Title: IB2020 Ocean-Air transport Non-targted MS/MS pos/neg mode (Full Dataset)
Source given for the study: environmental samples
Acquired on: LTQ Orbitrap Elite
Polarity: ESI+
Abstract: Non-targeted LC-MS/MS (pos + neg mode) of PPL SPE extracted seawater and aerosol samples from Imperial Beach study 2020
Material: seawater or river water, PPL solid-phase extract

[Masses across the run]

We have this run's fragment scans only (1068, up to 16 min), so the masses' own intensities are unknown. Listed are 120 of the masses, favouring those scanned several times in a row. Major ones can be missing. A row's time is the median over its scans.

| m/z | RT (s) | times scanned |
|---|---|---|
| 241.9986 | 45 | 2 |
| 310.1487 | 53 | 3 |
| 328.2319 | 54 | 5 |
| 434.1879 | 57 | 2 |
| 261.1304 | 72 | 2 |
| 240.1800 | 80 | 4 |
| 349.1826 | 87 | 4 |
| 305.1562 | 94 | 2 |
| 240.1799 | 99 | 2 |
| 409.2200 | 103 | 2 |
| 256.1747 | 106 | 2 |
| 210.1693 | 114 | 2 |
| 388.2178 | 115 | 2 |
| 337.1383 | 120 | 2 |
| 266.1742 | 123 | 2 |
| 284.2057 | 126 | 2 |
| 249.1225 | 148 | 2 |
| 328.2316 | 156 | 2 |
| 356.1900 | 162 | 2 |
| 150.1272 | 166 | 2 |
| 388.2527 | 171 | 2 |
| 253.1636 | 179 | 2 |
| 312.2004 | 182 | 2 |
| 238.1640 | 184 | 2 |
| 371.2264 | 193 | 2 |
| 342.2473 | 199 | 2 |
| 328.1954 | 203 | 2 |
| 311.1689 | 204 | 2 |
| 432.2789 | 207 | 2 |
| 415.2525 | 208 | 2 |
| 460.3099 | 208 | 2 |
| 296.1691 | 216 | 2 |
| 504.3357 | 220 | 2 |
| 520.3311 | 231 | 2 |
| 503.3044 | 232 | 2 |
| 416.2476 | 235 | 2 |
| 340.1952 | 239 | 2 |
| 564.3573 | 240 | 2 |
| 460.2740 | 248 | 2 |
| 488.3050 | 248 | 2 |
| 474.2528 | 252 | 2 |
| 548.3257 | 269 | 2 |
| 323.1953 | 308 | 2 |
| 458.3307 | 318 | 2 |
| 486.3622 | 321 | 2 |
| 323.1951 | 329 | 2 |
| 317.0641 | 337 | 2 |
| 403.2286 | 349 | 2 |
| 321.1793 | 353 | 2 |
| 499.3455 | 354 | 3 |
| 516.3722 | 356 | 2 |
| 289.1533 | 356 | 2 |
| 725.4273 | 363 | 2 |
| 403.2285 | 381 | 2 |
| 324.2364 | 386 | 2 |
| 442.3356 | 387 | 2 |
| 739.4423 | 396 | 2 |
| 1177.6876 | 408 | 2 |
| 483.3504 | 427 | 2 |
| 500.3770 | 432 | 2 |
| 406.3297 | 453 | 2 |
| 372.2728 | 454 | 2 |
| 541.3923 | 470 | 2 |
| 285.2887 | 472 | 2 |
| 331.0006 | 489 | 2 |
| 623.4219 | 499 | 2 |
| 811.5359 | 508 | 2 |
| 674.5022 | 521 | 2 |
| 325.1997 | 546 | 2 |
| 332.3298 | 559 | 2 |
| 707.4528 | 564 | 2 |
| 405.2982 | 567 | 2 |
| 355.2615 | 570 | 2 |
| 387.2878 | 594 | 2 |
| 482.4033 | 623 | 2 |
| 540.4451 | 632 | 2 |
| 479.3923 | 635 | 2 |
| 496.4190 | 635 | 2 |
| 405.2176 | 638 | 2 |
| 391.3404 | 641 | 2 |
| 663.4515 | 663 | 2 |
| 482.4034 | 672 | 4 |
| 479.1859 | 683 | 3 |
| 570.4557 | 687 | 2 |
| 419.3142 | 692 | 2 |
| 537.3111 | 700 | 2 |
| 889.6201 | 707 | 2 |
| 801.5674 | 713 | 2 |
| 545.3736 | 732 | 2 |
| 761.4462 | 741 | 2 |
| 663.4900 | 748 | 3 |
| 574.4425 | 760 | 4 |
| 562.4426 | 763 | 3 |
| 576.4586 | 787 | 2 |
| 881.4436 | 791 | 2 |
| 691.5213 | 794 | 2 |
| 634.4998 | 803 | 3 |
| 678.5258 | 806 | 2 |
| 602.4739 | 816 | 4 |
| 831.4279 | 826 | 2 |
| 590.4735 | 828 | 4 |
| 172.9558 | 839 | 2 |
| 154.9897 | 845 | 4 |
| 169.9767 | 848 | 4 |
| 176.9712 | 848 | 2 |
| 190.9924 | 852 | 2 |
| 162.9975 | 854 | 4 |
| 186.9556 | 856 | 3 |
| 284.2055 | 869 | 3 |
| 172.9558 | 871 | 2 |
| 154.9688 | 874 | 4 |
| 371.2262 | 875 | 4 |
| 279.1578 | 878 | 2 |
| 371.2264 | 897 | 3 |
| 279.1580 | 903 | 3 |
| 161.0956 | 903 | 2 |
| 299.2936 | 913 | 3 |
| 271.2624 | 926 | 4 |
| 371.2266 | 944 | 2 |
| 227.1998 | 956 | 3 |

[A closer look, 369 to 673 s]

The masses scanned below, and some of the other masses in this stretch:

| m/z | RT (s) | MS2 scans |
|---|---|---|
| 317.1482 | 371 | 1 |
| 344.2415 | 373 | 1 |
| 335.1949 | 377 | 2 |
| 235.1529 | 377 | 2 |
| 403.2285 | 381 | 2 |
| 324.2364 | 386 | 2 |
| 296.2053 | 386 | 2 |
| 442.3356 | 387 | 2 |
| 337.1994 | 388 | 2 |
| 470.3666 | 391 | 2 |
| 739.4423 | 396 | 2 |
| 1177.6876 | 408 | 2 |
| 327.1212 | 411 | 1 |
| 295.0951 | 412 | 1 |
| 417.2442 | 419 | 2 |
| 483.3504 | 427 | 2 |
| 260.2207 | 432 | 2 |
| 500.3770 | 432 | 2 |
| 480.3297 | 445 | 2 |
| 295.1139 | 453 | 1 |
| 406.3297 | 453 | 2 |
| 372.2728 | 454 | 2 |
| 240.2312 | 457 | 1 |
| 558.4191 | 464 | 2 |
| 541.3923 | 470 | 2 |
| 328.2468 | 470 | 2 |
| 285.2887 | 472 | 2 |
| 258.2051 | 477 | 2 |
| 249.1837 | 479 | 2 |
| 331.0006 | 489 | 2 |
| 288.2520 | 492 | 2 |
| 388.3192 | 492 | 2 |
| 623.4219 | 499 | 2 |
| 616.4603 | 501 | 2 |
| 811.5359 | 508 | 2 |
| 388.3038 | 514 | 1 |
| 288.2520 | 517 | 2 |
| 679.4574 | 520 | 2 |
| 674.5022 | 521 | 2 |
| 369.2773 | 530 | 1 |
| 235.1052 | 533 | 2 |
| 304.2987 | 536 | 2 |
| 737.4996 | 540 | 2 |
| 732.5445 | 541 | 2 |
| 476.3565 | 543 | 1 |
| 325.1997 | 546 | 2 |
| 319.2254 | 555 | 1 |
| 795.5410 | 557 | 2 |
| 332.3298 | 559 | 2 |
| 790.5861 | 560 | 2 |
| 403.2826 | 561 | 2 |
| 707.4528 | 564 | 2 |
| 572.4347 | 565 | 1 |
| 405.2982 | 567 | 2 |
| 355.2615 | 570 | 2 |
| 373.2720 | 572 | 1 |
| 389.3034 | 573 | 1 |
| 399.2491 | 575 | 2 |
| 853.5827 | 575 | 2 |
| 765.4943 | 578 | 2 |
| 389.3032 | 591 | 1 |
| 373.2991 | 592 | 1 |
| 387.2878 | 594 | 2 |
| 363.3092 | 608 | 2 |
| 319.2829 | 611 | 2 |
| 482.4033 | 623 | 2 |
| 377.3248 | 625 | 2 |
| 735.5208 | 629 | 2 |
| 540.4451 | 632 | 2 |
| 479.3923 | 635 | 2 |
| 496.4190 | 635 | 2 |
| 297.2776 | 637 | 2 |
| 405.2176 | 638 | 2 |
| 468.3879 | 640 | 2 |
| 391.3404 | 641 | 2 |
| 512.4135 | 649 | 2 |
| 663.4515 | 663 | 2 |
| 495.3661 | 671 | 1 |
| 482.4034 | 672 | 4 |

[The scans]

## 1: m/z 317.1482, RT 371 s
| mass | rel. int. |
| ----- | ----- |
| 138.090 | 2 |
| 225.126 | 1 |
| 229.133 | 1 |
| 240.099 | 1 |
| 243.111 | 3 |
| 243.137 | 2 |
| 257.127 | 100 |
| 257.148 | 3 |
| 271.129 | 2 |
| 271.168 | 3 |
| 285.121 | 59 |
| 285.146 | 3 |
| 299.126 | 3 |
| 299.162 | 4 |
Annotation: Ion C17H21N2O4+, likely [M+H]+ of C17H20N2O4; structure open.
Possible structures for C17H20N2O4 [M+H]+ (probability):
  C=CC1=C(C)C(=CC2=C(C)C(CCC(=O)OC)C(=O)N2)NC1=O (in silico): 14%
  CCC1=C(C=C2NC(=O)C(C=CC(=O)OC)=C2C)NC(=O)C1C (in silico): 4%
  not listed: 82%
Peaks:
  257.127 C15H17N2O2+
  285.121 C16H17N2O3+

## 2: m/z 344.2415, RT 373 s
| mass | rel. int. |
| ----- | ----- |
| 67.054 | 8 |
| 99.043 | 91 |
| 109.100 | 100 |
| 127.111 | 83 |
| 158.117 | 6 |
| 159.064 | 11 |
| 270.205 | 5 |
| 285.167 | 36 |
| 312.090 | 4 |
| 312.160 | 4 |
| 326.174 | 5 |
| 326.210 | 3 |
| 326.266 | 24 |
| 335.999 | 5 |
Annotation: The ion is C18H34NO5+.
Peaks:
  67.054 C5H7+
  99.043 C5H7O2+
  109.100 C8H13+
  127.111 C8H15O+
  158.117 C8H16NO2+
  159.064 C7H11O4+
  270.205 C15H28NO3+
  285.167 C15H25O5+

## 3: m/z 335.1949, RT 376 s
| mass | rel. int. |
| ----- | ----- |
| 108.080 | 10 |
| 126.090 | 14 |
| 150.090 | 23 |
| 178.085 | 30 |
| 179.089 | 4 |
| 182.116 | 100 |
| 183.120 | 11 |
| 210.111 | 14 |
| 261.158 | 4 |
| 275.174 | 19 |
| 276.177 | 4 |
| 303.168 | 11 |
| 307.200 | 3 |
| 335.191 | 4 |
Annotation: Ion C18H27N2O4+, likely [M+H]+ of C18H26N2O4; structure open.
Peaks:
  108.080 C7H10N+
  126.090 C7H12NO+
  150.090 C9H12NO+
  178.085 C10H12NO2+
  182.116 C10H16NO2+
  210.111 C11H16NO3+
  261.158 C15H21N2O2+
  275.174 C16H23N2O2+
  303.168 C17H23N2O3+
  335.191 precursor

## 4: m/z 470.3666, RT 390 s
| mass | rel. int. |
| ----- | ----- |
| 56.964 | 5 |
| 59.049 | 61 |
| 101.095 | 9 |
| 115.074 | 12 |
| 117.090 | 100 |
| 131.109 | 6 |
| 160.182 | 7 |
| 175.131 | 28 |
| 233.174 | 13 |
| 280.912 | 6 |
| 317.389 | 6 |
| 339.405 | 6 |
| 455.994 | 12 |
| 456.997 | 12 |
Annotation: Ion C23H52NO8+, likely [M+NH4]+ of C23H48O8; structure open.
Possible structures for C23H48O8 [M+NH4]+ (probability):
  CCOCC(C)OCC(C)OCC(C)OCC(C)OCC(C)OCC(C)OCC(C)O: 18%
  CCOC(C)COC(C)COC(C)COC(C)COC(C)COC(C)COC(C)CO: 18%
  not listed: 64%
Peaks:
  59.049 C3H7O+
  101.095 C6H13O+
  115.074 C6H11O2+
  117.090 C6H13O2+
  175.131 C9H19O3+

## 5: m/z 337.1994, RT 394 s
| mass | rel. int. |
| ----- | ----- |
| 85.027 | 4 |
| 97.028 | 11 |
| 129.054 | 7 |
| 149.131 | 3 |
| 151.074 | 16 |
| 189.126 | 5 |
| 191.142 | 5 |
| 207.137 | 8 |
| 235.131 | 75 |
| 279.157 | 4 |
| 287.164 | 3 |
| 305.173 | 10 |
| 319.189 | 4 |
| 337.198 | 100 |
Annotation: The ion is C19H29O5+.
Peaks:
  85.027 C4H5O2+
  97.028 C5H5O2+
  129.054 C6H9O3+
  151.074 C9H11O2+
  189.126 C13H17O+
  191.142 C13H19O+
  207.137 C13H19O2+
  235.131 C14H19O3+
  279.157 C16H23O4+
  305.173 C18H25O4+
  319.189 C19H27O4+
  337.198 precursor

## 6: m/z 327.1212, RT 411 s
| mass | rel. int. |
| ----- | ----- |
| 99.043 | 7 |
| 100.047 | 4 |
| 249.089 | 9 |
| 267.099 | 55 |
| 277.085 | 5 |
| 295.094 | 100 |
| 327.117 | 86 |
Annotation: The ion is C19H19O5+.
Peaks:
  99.043 C5H7O2+
  249.089 C17H13O2+
  267.099 C17H15O3+
  277.085 C18H13O3+
  295.094 C18H15O4+
  327.117 precursor

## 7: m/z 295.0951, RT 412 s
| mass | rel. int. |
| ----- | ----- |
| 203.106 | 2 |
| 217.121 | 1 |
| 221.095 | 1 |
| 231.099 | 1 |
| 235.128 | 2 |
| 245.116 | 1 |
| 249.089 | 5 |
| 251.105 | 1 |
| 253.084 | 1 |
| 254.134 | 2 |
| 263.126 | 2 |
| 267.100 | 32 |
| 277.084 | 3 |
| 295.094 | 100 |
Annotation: The ion is C18H15O4+.
Peaks:
  221.095 C16H13O+
  249.089 C17H13O2+
  253.084 C16H13O3+
  267.100 C17H15O3+
  277.084 C18H13O3+
  295.094 precursor

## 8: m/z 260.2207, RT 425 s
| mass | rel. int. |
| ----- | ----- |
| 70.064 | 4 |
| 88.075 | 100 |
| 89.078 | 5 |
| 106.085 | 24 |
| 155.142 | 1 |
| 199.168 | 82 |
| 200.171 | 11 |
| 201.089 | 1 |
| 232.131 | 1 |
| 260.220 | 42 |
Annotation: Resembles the [M+H]+ spectrum of Lauryl diethanolamide (CCCCCCCCCCCC(=O)N(CCO)CCO, m/z 288.2533); the precursor differs by -C2H4. Formula C14H29NO3, [M+H]+. Most simply C2H4 fewer (chain two carbons shorter), position undetermined. The link is tentative.
Peaks:
  70.064 C4H8N+
  88.075 C4H10NO+
  106.085 C4H12NO2+
  155.142 C10H19O+
  199.168 C12H23O2+
  260.220 precursor

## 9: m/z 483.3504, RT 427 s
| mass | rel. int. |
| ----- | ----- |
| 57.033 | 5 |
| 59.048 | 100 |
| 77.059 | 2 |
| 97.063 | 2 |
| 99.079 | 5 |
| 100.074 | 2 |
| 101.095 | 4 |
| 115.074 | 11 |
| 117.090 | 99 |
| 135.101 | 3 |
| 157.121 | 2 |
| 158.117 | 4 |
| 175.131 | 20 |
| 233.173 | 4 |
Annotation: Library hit: PPG (8); C24H50O9; [M+H]+; CC(O)COC(C)COC(C)COC(C)COC(C)COC(C)COC(C)COC(C)CO. Compound class: Organooxygen compounds.
Peaks:
  57.033 C3H5O+
  59.048 C3H7O+
  99.079 C6H11O+
  101.095 C6H13O+
  115.074 C6H11O2+
  117.090 C6H13O2+
  175.131 C9H19O3+
  233.173 C12H25O4+

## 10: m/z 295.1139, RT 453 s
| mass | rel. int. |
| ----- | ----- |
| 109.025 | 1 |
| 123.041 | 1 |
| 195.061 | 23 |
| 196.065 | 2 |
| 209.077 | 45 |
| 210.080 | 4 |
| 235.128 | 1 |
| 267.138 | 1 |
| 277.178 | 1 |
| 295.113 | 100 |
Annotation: Ion C13H20NaO6+, likely [M+Na]+ of C13H20O6; structure open.
Possible structures for C13H20O6 [M+Na]+ (probability):
  CCC1CC(=O)OC(C)CC(=O)OC(C)CC(=O)O1: 17%
  CC1CCC(=O)OC(C)CC(=O)OC(C)CC(=O)O1 (in silico): 11%
  not listed: 72%
Peaks:
  195.061 C8H12NaO4+
  209.077 C9H14NaO4+
  295.113 precursor

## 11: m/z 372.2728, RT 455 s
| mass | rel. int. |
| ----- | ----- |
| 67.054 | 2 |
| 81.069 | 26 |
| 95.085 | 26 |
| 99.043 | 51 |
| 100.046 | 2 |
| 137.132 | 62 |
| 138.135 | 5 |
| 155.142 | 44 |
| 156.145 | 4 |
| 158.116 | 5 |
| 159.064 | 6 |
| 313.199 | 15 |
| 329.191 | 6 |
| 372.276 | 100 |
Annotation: The ion is C20H38NO5+.
Peaks:
  81.069 C6H9+
  95.085 C7H11+
  99.043 C5H7O2+
  137.132 C10H17+
  155.142 C10H19O+
  158.116 C8H16NO2+
  159.064 C7H11O4+
  313.199 C17H29O5+
  372.276 precursor

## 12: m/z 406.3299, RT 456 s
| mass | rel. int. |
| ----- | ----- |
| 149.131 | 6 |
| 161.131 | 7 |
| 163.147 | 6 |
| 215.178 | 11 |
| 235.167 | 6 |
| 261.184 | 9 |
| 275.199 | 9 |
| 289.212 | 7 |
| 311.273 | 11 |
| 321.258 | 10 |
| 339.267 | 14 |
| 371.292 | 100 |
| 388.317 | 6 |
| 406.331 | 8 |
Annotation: The ion is C25H44NO3+. Class: Steroids and steroid derivatives.
Peaks:
  149.131 C11H17+
  161.131 C12H17+
  163.147 C12H19+
  215.178 C16H23+
  235.167 C15H23O2+
  275.199 C18H27O2+
  339.267 C24H35O+
  371.292 C25H39O2+
  388.317 C25H42NO2+
  406.331 precursor

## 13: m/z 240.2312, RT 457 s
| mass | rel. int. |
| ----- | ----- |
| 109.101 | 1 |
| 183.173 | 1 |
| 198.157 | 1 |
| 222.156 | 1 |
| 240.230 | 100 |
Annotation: The ion is C15H30NO+. May be an in-source fragment.
Peaks:
  109.101 C8H13+
  183.173 C12H23O+
  240.230 precursor

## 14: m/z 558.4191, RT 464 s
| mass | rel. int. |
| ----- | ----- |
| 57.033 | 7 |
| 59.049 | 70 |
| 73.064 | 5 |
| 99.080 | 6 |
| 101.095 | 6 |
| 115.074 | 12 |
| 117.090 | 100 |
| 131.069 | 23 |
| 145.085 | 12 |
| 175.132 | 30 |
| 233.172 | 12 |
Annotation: C27H56O10, seen as [M+NH4]+; assigned to PPG (9), CC(O)COC(C)COC(C)COC(C)COC(C)COC(C)COC(C)COC(C)COC(C)CO. Class: Organooxygen compounds.
Possible structures for C27H56O10 [M+NH4]+ (probability):
  PPG (9), CC(O)COC(C)COC(C)COC(C)COC(C)COC(C)COC(C)COC(C)COC(C)CO: 94%
  not listed: 6%
Peaks:
  57.033 C3H5O+
  59.049 C3H7O+
  73.064 C4H9O+
  99.080 C6H11O+
  101.095 C6H13O+
  115.074 C6H11O2+
  117.090 C6H13O2+
  131.069 C6H11O3+
  145.085 C7H13O3+
  175.132 C9H19O3+
  233.172 C12H25O4+

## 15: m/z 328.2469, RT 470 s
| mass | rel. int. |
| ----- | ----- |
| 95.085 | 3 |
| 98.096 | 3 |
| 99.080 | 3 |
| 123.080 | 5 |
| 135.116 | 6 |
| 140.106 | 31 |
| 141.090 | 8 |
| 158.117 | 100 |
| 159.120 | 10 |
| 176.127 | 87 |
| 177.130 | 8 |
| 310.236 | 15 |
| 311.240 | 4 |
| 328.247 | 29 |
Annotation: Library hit: CC(C)CC1NC(=O)CCCCCCCC(C)OC(=O)CC1O; C18H33NO4; [M+H]+.
Peaks:
  123.080 C8H11O+
  135.116 C10H15+
  140.106 C8H14NO+
  158.117 C8H16NO2+
  176.127 C8H18NO3+
  310.236 C18H32NO3+
  328.247 precursor

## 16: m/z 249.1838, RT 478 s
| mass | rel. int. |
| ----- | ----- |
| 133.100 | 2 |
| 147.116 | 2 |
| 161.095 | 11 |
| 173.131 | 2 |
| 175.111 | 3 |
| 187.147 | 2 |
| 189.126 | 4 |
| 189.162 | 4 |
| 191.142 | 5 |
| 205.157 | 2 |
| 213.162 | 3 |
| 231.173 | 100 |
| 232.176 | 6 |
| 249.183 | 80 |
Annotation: Ion C16H25O2+, likely [M+H]+ of C16H24O2; structure open.
Possible structures for C16H24O2 [M+H]+ (probability):
  CC1=C2CC3CC(CO)C(C)C2(CC1=O)C3(C)C: 13%
  CCCC1CCC2=C(CCC3(C)C2=CCC3O)O1: 8%
  CC1(C)CCCC2(C)C1=CC(=O)C1(C)OCCC21: 4%
  not listed: 75%
Peaks:
  161.095 C11H13O+
  189.162 C14H21+
  191.142 C13H19O+
  231.173 C16H23O+
  249.183 precursor

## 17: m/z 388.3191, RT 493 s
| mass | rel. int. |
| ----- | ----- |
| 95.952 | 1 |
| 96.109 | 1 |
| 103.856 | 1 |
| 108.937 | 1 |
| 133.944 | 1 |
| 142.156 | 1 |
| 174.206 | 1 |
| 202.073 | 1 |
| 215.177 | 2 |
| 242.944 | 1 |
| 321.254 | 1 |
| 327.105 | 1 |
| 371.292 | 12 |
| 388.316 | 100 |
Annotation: The ion is C25H42NO2+.
Peaks:
  321.254 C24H33+
  371.292 C25H39O2+
  388.316 precursor

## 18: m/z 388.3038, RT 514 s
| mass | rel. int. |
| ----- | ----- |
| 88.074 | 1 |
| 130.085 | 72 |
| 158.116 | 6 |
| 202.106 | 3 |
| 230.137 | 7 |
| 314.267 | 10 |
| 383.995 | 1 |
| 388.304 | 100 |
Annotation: Tentative composition C21H42NO5+.
Peaks:
  130.085 C6H12NO2+
  158.116 C8H16NO2+
  230.137 C11H20NO4+
  314.267 C18H36NO3+
  388.304 precursor

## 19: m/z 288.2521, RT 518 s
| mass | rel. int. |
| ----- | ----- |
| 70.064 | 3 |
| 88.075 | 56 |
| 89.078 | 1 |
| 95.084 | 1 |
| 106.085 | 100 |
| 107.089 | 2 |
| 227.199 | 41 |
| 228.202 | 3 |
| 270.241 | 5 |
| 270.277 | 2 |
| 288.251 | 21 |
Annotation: Putatively Lauryl diethanolamide (C16H33NO3, [M+H]+): CCCCCCCCCCCC(=O)N(CCO)CCO The spectrum does not place double bonds or branches. (Lipids and lipid-like molecules / Fatty Acyls).
Peaks:
  70.064 C4H8N+
  88.075 C4H10NO+
  106.085 C4H12NO2+
  227.199 C14H27O2+
  270.241 C16H32NO2+
  288.251 precursor

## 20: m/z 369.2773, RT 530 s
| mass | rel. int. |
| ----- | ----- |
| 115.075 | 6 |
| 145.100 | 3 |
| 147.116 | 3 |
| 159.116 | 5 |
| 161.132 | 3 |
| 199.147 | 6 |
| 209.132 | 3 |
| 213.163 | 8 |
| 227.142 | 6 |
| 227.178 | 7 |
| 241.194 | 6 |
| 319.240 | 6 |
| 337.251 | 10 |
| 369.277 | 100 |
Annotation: The ion is C25H37O2+. Class: Steroids and steroid derivatives.
Peaks:
  115.075 C6H11O2+
  145.100 C11H13+
  147.116 C11H15+
  159.116 C12H15+
  161.132 C12H17+
  199.147 C15H19+
  209.132 C16H17+
  213.163 C16H21+
  227.142 C16H19O+
  227.178 C17H23+
  241.194 C18H25+
  319.240 C24H31+
  337.251 C24H33O+
  369.277 precursor

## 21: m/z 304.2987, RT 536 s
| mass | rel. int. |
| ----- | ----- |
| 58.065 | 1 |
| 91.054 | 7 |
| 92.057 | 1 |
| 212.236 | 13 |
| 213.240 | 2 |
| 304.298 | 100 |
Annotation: [M]+ of C21H38N: Benzododecinium, CCCCCCCCCCCC[N+](C)(C)Cc1ccccc1, or an isomer much like it.
Peaks:
  58.065 C3H8N+
  91.054 C7H7+
  212.236 C14H30N+
  304.298 precursor

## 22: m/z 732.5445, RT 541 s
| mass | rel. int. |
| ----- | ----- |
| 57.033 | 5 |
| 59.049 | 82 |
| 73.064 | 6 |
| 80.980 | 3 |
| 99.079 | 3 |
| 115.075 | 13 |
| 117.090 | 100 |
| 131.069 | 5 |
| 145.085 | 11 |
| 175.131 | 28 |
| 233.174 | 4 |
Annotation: C36H74O13, seen as [M+NH4]+; assigned to PPG (12), CC(O)COC(C)COC(C)COC(C)COC(C)COC(C)COC(C)COC(C)COC(C)COC(C)COC(C)COC(C)CO. Class: Organooxygen compounds.
Possible structures for C36H74O13 [M+NH4]+ (probability):
  PPG (12), CC(O)COC(C)COC(C)COC(C)COC(C)COC(C)COC(C)COC(C)COC(C)COC(C)COC(C)COC(C)CO: 94%
  not listed: 6%
Peaks:
  57.033 C3H5O+
  59.049 C3H7O+
  73.064 C4H9O+
  115.075 C6H11O2+
  117.090 C6H13O2+
  131.069 C6H11O3+
  145.085 C7H13O3+
  175.131 C9H19O3+

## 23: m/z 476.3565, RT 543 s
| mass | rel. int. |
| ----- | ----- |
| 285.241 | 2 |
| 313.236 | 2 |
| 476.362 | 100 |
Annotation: Tentative composition C25H50NO7+. A better scan would help confirm this.
Peaks:
  285.241 C17H33O3+

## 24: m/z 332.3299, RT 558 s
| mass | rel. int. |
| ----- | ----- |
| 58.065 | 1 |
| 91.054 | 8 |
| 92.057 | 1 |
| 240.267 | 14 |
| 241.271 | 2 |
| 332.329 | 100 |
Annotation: [M]+ of C23H42N: Benzyl-dimethyl-tetradecylammonium, CCCCCCCCCCCCCC[N+](C)(C)Cc1ccccc1, or an isomer much like it.
Peaks:
  58.065 C3H8N+
  91.054 C7H7+
  240.267 C16H34N+
  332.329 precursor

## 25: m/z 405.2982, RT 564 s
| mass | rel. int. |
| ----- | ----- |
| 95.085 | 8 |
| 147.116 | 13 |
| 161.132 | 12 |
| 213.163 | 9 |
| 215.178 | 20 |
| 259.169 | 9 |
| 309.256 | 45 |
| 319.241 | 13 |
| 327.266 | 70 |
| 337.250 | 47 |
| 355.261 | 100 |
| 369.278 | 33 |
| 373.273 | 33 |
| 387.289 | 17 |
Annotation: Level 3: C25H40O4 | [M+H]+ | methyl (3alpha)-3-hydroxy-12-oxocholan-24-oate or isomer | C(C)(CCC(=O)OC)C1CCC2C3CCC4CC(O)CCC4(C)C3CC(=O)C12C. Compound class: Steroids and steroid derivatives.
Peaks:
  95.085 C7H11+
  147.116 C11H15+
  161.132 C12H17+
  213.163 C16H21+
  215.178 C16H23+
  309.256 C23H33+
  319.241 C24H31+
  327.266 C23H35O+
  337.250 C24H33O+
  355.261 C24H35O2+
  369.278 C25H37O2+

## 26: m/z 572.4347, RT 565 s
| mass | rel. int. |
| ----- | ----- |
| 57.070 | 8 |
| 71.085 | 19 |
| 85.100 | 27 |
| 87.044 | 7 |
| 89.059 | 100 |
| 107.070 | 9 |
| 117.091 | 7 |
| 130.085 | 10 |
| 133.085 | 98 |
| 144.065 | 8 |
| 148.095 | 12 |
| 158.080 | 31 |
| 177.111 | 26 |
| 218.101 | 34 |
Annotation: The ion is C28H62NO10+. Class: Organooxygen compounds.
Peaks:
  57.070 C4H9+
  71.085 C5H11+
  85.100 C6H13+
  87.044 C4H7O2+
  89.059 C4H9O2+
  107.070 C4H11O3+
  117.091 C6H13O2+
  133.085 C6H13O3+
  158.080 C7H12NO3+
  177.111 C8H17O4+
  218.101 C9H16NO5+

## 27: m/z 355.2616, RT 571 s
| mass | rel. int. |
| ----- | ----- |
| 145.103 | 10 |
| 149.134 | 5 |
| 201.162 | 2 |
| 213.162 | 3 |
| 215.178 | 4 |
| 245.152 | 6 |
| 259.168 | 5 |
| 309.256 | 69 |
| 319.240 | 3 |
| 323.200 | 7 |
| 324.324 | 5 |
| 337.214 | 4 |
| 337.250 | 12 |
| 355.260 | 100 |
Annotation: The ion is C24H35O2+.
Peaks:
  215.178 C16H23+
  245.152 C16H21O2+
  259.168 C17H23O2+
  309.256 C23H33+
  337.250 C24H33O+
  355.260 precursor

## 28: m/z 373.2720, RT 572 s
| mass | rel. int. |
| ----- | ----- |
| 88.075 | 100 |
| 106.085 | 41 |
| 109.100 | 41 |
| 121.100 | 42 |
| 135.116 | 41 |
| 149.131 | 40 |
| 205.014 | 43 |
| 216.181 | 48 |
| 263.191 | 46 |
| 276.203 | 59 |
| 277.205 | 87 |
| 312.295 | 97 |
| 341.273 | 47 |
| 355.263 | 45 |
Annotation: The ion is C24H37O3+.

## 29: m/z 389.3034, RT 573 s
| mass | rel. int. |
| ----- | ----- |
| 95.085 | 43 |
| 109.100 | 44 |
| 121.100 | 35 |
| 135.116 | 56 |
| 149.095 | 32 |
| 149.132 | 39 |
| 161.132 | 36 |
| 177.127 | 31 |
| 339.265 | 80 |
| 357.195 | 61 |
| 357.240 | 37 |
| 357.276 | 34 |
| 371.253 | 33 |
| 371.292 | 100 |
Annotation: The ion is C25H41O3+. Class: Steroids and steroid derivatives.
Peaks:
  95.085 C7H11+
  109.100 C8H13+
  121.100 C9H13+
  135.116 C10H15+
  149.095 C10H13O+
  149.132 C11H17+
  161.132 C12H17+
  177.127 C12H17O+
  339.265 C24H35O+
  357.276 C24H37O2+
  371.292 C25H39O2+

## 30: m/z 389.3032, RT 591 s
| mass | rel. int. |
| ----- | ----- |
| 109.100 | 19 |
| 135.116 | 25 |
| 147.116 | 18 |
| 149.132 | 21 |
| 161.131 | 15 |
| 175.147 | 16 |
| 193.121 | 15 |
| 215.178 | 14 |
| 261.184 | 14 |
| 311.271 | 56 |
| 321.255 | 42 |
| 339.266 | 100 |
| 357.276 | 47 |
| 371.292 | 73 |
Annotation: The ion is C25H41O3+. Class: Steroids and steroid derivatives.
Peaks:
  109.100 C8H13+
  135.116 C10H15+
  147.116 C11H15+
  149.132 C11H17+
  161.131 C12H17+
  175.147 C13H19+
  193.121 C12H17O2+
  215.178 C16H23+
  261.184 C17H25O2+
  311.271 C23H35+
  321.255 C24H33+
  339.266 C24H35O+
  357.276 C24H37O2+
  371.292 C25H39O2+

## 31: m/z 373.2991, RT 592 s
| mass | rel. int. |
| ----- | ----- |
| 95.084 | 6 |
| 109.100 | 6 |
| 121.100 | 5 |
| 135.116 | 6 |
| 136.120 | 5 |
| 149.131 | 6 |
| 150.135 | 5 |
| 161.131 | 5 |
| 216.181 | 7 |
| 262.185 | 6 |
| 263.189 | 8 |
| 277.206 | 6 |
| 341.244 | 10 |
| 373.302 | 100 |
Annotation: Small ions: 161.131 C12H17+, 149.131 C11H17+, 135.116 C10H15+, 121.100 C9H13+, 109.100 C8H13+, 95.084 C7H11+. No confident formula. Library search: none.

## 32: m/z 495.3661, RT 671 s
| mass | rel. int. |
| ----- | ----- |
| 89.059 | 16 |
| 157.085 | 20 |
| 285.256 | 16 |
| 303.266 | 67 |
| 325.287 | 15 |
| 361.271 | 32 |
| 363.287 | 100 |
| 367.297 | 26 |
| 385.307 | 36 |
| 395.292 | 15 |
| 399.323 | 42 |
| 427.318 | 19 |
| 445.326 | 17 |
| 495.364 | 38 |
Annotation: Ion C29H51O6+, likely [M+H]+ of C29H50O6; structure open.
Peaks:
  157.085 C8H13O3+
  285.256 C21H33+
  303.266 C21H35O+
  361.271 C23H37O3+
  363.287 C23H39O3+
  367.297 C26H39O+
  385.307 C26H41O2+
  395.292 C27H39O2+
  399.323 C27H43O2+
  427.318 C28H43O3+
  445.326 C28H45O4+
  495.364 precursor

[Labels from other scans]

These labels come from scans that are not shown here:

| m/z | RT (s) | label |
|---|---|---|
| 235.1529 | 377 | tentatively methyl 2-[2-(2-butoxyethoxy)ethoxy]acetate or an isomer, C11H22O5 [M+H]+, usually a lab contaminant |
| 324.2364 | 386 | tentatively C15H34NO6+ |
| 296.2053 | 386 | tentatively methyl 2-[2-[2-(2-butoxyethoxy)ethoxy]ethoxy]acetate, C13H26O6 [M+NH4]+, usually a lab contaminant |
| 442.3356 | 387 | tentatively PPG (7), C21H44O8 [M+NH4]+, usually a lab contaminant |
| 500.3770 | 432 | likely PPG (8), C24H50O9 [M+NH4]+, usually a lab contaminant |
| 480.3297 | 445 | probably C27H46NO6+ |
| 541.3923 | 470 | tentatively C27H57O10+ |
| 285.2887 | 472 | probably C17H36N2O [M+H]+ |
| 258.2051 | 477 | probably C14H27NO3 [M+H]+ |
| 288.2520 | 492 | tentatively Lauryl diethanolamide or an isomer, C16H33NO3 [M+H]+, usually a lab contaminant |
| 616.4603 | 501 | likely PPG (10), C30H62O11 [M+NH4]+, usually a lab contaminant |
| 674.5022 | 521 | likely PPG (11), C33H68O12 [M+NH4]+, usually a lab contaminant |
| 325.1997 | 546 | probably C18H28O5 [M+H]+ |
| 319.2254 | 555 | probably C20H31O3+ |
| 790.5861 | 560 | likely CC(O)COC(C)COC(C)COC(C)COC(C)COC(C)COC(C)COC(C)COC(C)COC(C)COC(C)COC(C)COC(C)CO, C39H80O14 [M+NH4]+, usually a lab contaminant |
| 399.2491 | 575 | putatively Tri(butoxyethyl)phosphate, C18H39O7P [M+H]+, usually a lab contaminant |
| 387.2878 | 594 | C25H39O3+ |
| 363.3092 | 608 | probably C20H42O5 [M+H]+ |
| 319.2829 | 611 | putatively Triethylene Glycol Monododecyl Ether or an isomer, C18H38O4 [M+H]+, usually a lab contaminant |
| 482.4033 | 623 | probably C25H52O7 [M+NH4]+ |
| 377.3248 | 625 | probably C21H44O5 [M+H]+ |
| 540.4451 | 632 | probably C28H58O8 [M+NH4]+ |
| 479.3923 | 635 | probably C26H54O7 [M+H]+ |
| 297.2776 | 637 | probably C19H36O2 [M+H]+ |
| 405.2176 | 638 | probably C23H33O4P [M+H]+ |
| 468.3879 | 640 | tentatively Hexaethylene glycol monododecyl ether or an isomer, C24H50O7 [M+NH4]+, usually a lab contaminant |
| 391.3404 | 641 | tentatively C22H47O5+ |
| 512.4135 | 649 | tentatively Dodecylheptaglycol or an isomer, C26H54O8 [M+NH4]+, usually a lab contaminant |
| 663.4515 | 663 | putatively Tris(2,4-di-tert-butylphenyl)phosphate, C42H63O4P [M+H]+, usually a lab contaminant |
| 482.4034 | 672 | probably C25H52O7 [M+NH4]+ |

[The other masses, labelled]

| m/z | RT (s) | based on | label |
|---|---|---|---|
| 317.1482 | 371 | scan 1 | probably C17H20N2O4 [M+H]+ |
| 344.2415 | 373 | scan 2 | C18H34NO5+ |
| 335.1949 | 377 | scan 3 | probably C18H26N2O4 [M+H]+ |
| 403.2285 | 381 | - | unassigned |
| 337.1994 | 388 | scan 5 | C19H29O5+ |
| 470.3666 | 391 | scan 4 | probably C23H48O8 [M+NH4]+ |
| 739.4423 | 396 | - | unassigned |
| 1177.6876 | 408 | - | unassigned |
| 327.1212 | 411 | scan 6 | C19H19O5+ |
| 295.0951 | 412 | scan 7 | C18H15O4+ |
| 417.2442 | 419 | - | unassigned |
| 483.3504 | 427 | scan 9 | putatively PPG (8), C24H50O9 [M+H]+, usually a lab contaminant |
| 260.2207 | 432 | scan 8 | probably C14H29NO3 [M+H]+ |
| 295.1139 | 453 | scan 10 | probably C13H20O6 [M+Na]+ |
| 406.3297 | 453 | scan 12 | C25H44NO3+ |
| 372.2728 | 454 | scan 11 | C20H38NO5+ |
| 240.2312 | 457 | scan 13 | C15H30NO+ |
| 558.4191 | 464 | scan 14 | PPG (9), C27H56O10 [M+NH4]+, usually a lab contaminant |
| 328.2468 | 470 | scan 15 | putatively CC(C)CC1NC(=O)CCCCCCCC(C)OC(=O)CC1O, C18H33NO4 [M+H]+ |
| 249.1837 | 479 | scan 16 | probably C16H24O2 [M+H]+ |
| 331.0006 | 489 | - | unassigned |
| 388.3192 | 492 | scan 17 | C25H42NO2+ |
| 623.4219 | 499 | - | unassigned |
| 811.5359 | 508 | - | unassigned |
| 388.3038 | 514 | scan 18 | tentatively C21H42NO5+ |
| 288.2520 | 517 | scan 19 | putatively Lauryl diethanolamide or an isomer, C16H33NO3 [M+H]+, usually a lab contaminant |
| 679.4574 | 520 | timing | probably [M+Na]+ of the molecule that gives 674.5022 (likely PPG (11)), usually a lab contaminant |
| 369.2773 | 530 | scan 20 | C25H37O2+ |
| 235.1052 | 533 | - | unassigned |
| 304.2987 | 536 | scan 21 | Benzododecinium or an isomer, C21H38N [M]+, usually a lab contaminant |
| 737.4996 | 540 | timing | probably [M+Na]+ of the molecule that gives 732.5445 (PPG (12)), usually a lab contaminant |
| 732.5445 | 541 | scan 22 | PPG (12), C36H74O13 [M+NH4]+, usually a lab contaminant |
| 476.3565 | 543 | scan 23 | tentatively C25H50NO7+ |
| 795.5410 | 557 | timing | probably [M+Na]+ of the molecule that gives 790.5861 (C39H80O14), usually a lab contaminant |
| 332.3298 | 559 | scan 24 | Benzyl-dimethyl-tetradecylammonium or an isomer, C23H42N [M]+, usually a lab contaminant |
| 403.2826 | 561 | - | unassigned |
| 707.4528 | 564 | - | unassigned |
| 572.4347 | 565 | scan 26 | C28H62NO10+ |
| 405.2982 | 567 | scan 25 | tentatively methyl (3alpha)-3-hydroxy-12-oxocholan-24-oate or an isomer, C25H40O4 [M+H]+ |
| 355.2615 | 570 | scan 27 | C24H35O2+ |
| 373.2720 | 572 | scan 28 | probably C24H37O3+ |
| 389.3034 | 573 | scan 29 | C25H41O3+ |
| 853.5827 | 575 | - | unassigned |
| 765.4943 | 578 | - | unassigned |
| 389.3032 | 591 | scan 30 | C25H41O3+ |
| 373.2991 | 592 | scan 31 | unassigned |
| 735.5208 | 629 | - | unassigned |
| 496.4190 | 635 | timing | probably [M+NH4]+ of the molecule that gives 479.3923 (C26H54O7) |
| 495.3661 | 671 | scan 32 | probably C29H50O6 [M+H]+ |

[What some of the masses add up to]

- At 521 s, 2 masses probably come from one molecule, likely PPG (11) (C33H68O12), usually a lab contaminant: 674.5022 [M+NH4]+ and 679.4574 [M+Na]+.
- At 541 s, 2 masses probably come from one molecule, PPG (12) (C36H74O13), usually a lab contaminant: 732.5445 [M+NH4]+ and 737.4996 [M+Na]+.
- At 560 s, 2 masses probably come from one molecule, likely CC(O)COC(C)COC(C)COC(C)COC(C)COC(C)COC(C)COC(C)COC(C)COC(C)COC(C)COC(C)COC(C)CO (C39H80O14), usually a lab contaminant: 790.5861 [M+NH4]+ and 795.5410 [M+Na]+.
- At 635 s, 2 masses probably come from one molecule, C26H54O7: 479.3923 [M+H]+ and 496.4190 [M+NH4]+.